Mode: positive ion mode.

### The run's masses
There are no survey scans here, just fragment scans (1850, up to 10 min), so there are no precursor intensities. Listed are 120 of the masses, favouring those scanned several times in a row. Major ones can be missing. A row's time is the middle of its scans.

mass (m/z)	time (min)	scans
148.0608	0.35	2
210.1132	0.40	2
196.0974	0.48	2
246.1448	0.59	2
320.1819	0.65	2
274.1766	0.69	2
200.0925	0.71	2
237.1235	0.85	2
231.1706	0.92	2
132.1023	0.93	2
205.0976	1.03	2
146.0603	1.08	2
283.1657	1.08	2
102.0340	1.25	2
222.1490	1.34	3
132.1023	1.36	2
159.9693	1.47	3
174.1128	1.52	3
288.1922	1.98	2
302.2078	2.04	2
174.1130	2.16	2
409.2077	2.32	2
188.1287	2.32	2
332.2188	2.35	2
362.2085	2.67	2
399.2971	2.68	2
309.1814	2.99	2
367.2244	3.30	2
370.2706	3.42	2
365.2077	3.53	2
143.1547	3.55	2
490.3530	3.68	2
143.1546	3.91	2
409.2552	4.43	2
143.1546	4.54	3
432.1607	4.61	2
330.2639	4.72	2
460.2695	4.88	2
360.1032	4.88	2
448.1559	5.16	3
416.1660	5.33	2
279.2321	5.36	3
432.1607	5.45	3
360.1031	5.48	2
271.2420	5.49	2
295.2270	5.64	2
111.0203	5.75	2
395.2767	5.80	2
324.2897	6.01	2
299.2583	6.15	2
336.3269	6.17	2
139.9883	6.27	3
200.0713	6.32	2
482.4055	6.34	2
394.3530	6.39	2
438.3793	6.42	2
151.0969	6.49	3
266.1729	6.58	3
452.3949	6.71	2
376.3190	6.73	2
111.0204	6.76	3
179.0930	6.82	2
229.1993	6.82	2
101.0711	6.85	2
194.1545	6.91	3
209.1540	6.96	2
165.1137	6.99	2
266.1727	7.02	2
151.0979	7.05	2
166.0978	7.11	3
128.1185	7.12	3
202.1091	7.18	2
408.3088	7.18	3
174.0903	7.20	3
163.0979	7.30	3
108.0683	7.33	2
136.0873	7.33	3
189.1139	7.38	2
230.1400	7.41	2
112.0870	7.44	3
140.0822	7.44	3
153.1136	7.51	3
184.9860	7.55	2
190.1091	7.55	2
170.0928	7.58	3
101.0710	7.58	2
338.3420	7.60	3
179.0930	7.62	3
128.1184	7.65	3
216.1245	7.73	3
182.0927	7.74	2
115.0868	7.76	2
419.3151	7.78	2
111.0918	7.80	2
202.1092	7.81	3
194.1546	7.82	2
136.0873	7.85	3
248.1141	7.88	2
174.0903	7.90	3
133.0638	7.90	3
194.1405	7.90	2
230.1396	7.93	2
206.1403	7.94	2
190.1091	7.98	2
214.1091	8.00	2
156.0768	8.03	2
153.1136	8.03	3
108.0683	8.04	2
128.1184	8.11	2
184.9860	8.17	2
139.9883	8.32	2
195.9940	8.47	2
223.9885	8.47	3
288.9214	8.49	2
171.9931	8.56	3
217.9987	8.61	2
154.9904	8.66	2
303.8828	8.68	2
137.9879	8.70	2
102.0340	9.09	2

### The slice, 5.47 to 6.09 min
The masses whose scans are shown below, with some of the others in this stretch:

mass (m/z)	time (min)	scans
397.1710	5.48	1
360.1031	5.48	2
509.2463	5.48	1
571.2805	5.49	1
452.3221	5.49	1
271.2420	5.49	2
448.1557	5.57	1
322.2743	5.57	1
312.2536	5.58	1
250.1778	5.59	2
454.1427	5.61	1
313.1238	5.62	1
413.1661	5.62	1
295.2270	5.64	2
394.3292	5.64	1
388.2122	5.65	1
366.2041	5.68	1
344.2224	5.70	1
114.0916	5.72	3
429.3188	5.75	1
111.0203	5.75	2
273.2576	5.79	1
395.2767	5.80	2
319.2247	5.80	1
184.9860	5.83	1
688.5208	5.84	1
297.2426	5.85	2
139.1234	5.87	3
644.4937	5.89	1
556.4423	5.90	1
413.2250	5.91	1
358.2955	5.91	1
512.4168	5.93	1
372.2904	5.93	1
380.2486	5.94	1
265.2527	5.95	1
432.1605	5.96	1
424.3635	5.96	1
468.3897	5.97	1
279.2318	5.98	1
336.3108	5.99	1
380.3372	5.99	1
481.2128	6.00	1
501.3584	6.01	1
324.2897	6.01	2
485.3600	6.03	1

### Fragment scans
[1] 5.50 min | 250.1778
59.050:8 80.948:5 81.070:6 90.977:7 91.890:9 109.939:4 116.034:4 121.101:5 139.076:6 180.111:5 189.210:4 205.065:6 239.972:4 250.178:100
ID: The ion is C13H25NNaO2+. This ion alone may not settle the call.

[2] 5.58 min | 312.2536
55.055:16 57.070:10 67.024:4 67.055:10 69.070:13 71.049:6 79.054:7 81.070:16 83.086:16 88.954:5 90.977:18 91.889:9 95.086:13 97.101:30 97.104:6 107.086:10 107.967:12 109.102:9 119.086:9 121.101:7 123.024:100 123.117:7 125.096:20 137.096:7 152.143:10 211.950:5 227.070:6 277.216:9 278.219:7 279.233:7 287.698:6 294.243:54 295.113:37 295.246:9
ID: Tentative composition C18H34NO3+.
Assigned peaks: 55.055: C4H7+; 57.070: C4H9+; 67.055: C5H7+; 69.070: C5H9+; 71.049: C4H7O+; 79.054: C6H7+; 81.070: C6H9+; 83.086: C6H11+; 95.086: C7H11+; 97.101: C7H13+; 107.086: C8H11+; 109.102: C8H13+; 119.086: C9H11+; 121.101: C9H13+; 123.117: C9H15+; 125.096: C8H13O+; 137.096: C9H13O+; 152.143: C10H18N+; 277.216: C18H29O2+ (H2O + NH3 lost); 294.243: C18H32NO2+ (H2O lost)

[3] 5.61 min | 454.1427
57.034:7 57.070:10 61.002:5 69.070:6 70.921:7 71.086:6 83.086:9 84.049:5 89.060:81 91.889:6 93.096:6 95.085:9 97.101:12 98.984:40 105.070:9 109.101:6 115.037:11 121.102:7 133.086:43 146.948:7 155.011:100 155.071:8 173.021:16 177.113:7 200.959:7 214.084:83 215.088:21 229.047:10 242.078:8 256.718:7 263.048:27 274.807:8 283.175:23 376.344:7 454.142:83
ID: Small ions: 155.071 C8H11O3+, 133.086 C6H13O3+, 121.102 C9H13+, 109.101 C8H13+, 105.070 C8H9+, 97.101 C7H13+, 95.085 C7H11+, 89.060 C4H9O2+, 83.086 C6H11+, 71.086 C5H11+, 69.070 C5H9+, 57.070 C4H9+, 57.034 C3H5O+. Often a marker: 133.086 (polyethylene glycol unit), 89.060 (polyethylene glycol unit); isomers are possible. Formula: undetermined. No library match.

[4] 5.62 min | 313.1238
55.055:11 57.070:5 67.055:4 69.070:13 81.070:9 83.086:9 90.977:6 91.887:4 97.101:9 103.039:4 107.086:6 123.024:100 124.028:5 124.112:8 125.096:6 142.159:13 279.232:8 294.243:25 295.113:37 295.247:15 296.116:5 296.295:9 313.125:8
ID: Tentative composition C19H18FO3+.
Assigned peaks: 55.055: C4H7+; 57.070: C4H9+; 67.055: C5H7+; 69.070: C5H9+; 81.070: C6H9+; 83.086: C6H11+; 97.101: C7H13+; 103.039: C4H7O3+; 107.086: C8H11+; 123.024: C7H4FO+; 125.096: C8H13O+; 295.113: C19H16FO2+ (H2O lost); 313.125: C19H18FO3+ precursor

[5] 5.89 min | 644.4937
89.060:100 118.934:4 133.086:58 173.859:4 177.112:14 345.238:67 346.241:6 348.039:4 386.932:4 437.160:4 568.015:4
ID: Likely formula C32H66O11 ([M+NH4]+, ion C32H70NO11+). Likely class: Organooxygen compounds.
Possible structures for C32H66O11 [M+NH4]+ (probability): 49% CCCCCCCCCCCCOCCOCCOCCOCCOCCOCCOCCOCCOCCOCCO; 4% CC(C)CC(C)CC(CC(C)C)OCCOCCOCCOCCOCCOCCOCCOCCOCCOCCO; 47% other
Assigned peaks: 89.060: C4H9O2+; 133.086: C6H13O3+; 177.112: C8H17O4+

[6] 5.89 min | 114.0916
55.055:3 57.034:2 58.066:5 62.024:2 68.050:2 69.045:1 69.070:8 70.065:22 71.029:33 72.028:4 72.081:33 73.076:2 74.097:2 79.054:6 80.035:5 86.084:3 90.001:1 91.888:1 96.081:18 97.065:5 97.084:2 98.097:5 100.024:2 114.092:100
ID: Likely formula C6H11NO ([M+H]+, ion C6H12NO+).
Assigned peaks: 55.055: C4H7+ (C2H5NO lost); 57.034: C3H5O+ (C3H7N lost); 58.066: C3H8N+ (C3H4O lost); 68.050: C4H6N+ (C2H6O lost); 69.070: C5H9+ (CH3NO lost); 70.065: C4H8N+ (C2H4O lost); 72.081: C4H10N+ (C2H2O lost); 79.054: C6H7+ (H2O + NH3 lost); 96.081: C6H10N+ (H2O lost); 97.065: C6H9O+ (NH3 lost); 114.092: C6H12NO+ precursor

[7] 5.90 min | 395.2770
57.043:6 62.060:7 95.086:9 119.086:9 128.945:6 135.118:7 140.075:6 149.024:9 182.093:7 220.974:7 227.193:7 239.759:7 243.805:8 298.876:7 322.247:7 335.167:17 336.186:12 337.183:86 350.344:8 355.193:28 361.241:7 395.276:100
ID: Tentative composition C21H40NaO5+. This ion alone may not settle the call. Much of the strong signal is not assigned to this ion.

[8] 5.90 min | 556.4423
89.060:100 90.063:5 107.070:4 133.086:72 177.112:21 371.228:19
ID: Likely Octaethylene glycol monododecyl ether, CCCCCCCCCCCCOCCOCCOCCOCCOCCOCCOCCOCCO or a close isomer (C28H58O9, [M+NH4]+). Likely class: Organooxygen compounds.
Assigned peaks: 89.060: C4H9O2+; 107.070: C4H11O3+; 133.086: C6H13O3+; 177.112: C8H17O4+; 371.228: C16H35O9+

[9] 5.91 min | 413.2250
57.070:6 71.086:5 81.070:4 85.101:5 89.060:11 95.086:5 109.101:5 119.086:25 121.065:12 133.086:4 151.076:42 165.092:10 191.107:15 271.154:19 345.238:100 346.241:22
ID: Small ions: 165.092 C10H13O2+, 121.065 C8H9O+, 119.086 C9H11+, 95.086 C7H11+, 89.060 C4H9O2+, 85.101 C6H13+, 71.086 C5H11+, 57.070 C4H9+. Formula: undetermined. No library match.

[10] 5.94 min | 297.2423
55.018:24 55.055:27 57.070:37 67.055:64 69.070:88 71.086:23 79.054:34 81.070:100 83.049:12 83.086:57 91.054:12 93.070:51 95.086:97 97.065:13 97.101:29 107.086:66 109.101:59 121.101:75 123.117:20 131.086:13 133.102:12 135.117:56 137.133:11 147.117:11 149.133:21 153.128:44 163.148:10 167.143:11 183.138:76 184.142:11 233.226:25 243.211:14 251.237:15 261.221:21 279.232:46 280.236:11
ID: Likely the lipid FA 18:2;O (C18H32O3, [M+H]+).
Assigned peaks: 55.018: C3H3O+; 55.055: C4H7+; 57.070: C4H9+; 67.055: C5H7+; 69.070: C5H9+; 71.086: C5H11+; 79.054: C6H7+; 81.070: C6H9+; 83.049: C5H7O+; 83.086: C6H11+; 91.054: C7H7+; 93.070: C7H9+; 95.086: C7H11+; 97.065: C6H9O+; 97.101: C7H13+; 107.086: C8H11+; 109.101: C8H13+; 121.101: C9H13+; 123.117: C9H15+; 131.086: C10H11+; 133.102: C10H13+; 135.117: C10H15+; 137.133: C10H17+; 147.117: C11H15+; 149.133: C11H17+; 153.128: C10H17O+; 163.148: C12H19+; 167.143: C11H19O+; 183.138: C11H19O2+; 233.226: C17H29+ (CH2O2 + H2O lost); 243.211: C18H27+ (3 H2O lost); 251.237: C17H31O+ (CH2O2 lost); 261.221: C18H29O+ (2 H2O lost); 279.232: C18H31O2+ (H2O lost)

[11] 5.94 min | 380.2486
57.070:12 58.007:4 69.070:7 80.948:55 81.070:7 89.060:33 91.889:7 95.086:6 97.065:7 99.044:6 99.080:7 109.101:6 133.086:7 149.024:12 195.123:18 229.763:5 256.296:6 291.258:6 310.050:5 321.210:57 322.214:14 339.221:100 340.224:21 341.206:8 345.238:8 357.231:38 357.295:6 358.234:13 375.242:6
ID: Small ions: 133.086 C6H13O3+, 109.101 C8H13+, 99.080 C6H11O+, 99.044 C5H7O2+, 97.065 C6H9O+, 95.086 C7H11+, 89.060 C4H9O2+, 81.070 C6H9+, 69.070 C5H9+, 57.070 C4H9+. Often a marker: 89.060 (polyethylene glycol unit); isomers are possible. Formula: undetermined. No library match.

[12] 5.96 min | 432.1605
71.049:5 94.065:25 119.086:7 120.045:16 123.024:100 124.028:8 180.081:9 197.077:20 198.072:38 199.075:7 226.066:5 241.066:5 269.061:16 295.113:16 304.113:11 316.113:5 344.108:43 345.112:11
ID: Tentative composition C26H23FNO4+.
Possible structures (probability): 27% CC(C)C(=O)C1(C(=O)Nc2ccccc2)OC1(C(=O)c1ccc(F)cc1)c1ccccc1 as [M+H]+; 4% CC(C)C1(O)OC(O)(c2ccc(F)cc2)C2(c3ccccc3)OC12C(=O)Nc1ccccc1 as [M+H-H2O]+; 69% other
Assigned peaks: 71.049: C4H7O+; 94.065: C6H8N+; 119.086: C9H11+; 120.045: C7H6NO+; 123.024: C7H4FO+; 180.081: C13H10N+; 197.077: C14H10F+; 198.072: C13H9FN+

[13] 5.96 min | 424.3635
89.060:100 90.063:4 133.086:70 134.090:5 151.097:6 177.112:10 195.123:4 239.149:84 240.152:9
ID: Likely Laureth-5, CCCCCCCCCCCCOCCOCCOCCOCCOCCO or a close isomer (C22H46O6, [M+NH4]+). Likely class: Organooxygen compounds.
Possible structures for C22H46O6 [M+NH4]+ (probability): 49% Laureth-5, CCCCCCCCCCCCOCCOCCOCCOCCOCCO; 17% CCCCCCCCCCC(C)OCCOCCOCCOCCOCCO; 9% CCCCCCCCCC(CC)OCCOCCOCCOCCOCCO; 4% CCCCCCCC(CCCC)OCCOCCOCCOCCOCCO; 21% other
Assigned peaks: 151.097: C6H15O4+; 195.123: C8H19O5+; 239.149: C10H23O6+

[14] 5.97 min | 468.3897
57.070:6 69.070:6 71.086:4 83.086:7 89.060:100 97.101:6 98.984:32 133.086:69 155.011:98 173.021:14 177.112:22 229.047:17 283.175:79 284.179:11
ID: Likely formula C24H50O7 ([M+NH4]+, ion C24H54NO7+). Likely class: Organooxygen compounds.
Possible structures for C24H50O7 [M+NH4]+ (probability): 16% Hexaethylene glycol monododecyl ether, CCCCCCCCCCCCOCCOCCOCCOCCOCCOCCO; 6% CCCCCCCC(CCCC)OCCOCCOCCOCCOCCOCCO; 5% CCCCCCCCCCC(C)OCCOCCOCCOCCOCCOCCO (in silico); 73% other
Assigned peaks: 57.070: C4H9+; 69.070: C5H9+; 71.086: C5H11+; 83.086: C6H11+; 97.101: C7H13+; 283.175: C12H27O7+

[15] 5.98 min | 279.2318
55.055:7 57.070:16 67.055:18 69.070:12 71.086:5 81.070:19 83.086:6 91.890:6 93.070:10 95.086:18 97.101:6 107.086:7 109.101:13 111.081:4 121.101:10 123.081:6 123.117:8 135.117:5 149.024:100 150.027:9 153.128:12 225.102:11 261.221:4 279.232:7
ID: The ion is C18H31O2+. A better scan would help confirm this.

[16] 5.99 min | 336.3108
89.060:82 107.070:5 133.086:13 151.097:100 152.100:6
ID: Likely Triethylene Glycol Monododecyl Ether, CCCCCCCCCCCCOCCOCCOCCO or a close isomer (C18H38O4, [M+NH4]+). Likely class: Organooxygen compounds.
Assigned peaks: 107.070: C4H11O3+; 151.097: C6H15O4+

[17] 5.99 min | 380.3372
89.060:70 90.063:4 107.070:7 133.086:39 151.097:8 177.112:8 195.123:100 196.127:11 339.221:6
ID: [M+NH4]+ of C20H42O5; a weak lead is 3,6,9,12-Tetraoxatetracosan-1-ol, CCCCCCCCCCCCOCCOCCOCCOCCO or something close to it. Likely class: Organooxygen compounds.
Assigned peaks: 107.070: C4H11O3+; 151.097: C6H15O4+; 195.123: C8H19O5+

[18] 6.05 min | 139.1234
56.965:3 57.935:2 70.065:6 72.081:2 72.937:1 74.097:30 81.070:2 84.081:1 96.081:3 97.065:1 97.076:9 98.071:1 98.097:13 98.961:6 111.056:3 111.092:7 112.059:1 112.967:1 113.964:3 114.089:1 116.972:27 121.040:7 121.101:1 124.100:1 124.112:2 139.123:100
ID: Tentative composition C8H15N2+. A better scan would help confirm this.
Assigned peaks: 70.065: C4H8N+ (C4H7N lost); 72.081: C4H10N+ (C4H5N lost); 74.097: C4H12N+ (C4H3N lost); 81.070: C6H9+ (C2H6N2 lost); 84.081: C5H10N+ (C3H5N lost); 96.081: C6H10N+ (C2H5N lost); 97.076: C5H9N2+ (C3H6 lost); 98.097: C6H12N+ (C2H3N lost); 111.092: C6H11N2+ (C2H4 lost); 139.123: C8H15N2+ precursor

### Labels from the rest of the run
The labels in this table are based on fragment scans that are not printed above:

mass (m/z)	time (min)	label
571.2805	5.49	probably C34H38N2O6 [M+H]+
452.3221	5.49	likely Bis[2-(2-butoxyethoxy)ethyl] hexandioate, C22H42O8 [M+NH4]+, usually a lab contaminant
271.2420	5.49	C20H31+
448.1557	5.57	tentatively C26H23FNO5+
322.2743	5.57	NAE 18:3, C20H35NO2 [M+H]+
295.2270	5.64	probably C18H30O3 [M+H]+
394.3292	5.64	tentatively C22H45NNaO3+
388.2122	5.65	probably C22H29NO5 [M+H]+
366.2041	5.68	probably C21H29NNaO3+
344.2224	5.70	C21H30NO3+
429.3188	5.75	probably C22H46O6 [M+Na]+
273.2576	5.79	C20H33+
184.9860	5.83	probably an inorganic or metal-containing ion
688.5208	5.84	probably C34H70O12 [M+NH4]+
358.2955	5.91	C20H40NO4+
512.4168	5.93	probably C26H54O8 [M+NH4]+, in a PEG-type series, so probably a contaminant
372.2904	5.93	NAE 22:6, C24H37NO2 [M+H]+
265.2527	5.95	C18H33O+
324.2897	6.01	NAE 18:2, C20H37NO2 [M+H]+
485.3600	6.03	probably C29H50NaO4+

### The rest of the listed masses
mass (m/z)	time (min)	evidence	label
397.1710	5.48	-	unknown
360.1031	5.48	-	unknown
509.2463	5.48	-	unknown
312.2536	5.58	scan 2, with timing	probably [M+NH4]+ of the molecule that gives 295.2270 (C18H30O3)
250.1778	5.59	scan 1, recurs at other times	probably C13H25NNaO2+ (perhaps background, or a peak's tail)
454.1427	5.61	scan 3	unknown
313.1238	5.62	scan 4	tentatively C19H18FO3+
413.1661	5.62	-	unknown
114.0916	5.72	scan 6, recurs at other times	probably C6H11NO [M+H]+ (perhaps background, or a peak's tail)
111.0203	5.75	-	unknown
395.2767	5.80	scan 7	tentatively C21H40NaO5+ (the spectrum may be mixed)
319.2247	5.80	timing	probably [M+Na]+ of the molecule that gives 297.2426 (likely FA 18:2;O)
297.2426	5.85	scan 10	likely FA 18:2;O, C18H32O3 [M+H]+
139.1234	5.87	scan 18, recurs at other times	tentatively C8H15N2+ (perhaps background, or a peak's tail)
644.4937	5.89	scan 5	probably C32H66O11 [M+NH4]+
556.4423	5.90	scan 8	likely Octaethylene glycol monododecyl ether or an isomer, C28H58O9 [M+NH4]+, usually a lab contaminant
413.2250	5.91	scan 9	unknown
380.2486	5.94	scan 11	unknown
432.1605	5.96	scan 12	tentatively C26H23FNO4+
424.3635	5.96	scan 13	likely Laureth-5 or an isomer, C22H46O6 [M+NH4]+, usually a lab contaminant
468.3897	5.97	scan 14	probably C24H50O7 [M+NH4]+, in a PEG-type series, so probably a contaminant
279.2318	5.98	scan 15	probably C18H31O2+
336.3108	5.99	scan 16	likely Triethylene Glycol Monododecyl Ether or an isomer, C18H38O4 [M+NH4]+, usually a lab contaminant
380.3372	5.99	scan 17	tentatively 3,6,9,12-Tetraoxatetracosan-1-ol or an isomer, C20H42O5 [M+NH4]+, usually a lab contaminant
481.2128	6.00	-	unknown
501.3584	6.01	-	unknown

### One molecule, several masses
- At 5.64 min, 2 masses probably come from one molecule, C18H30O3: 295.2270 [M+H]+ and 312.2536 [M+NH4]+.
- At 5.85 min, 2 masses probably come from one molecule, likely FA 18:2;O (C18H32O3): 297.2426 [M+H]+ and 319.2247 [M+Na]+.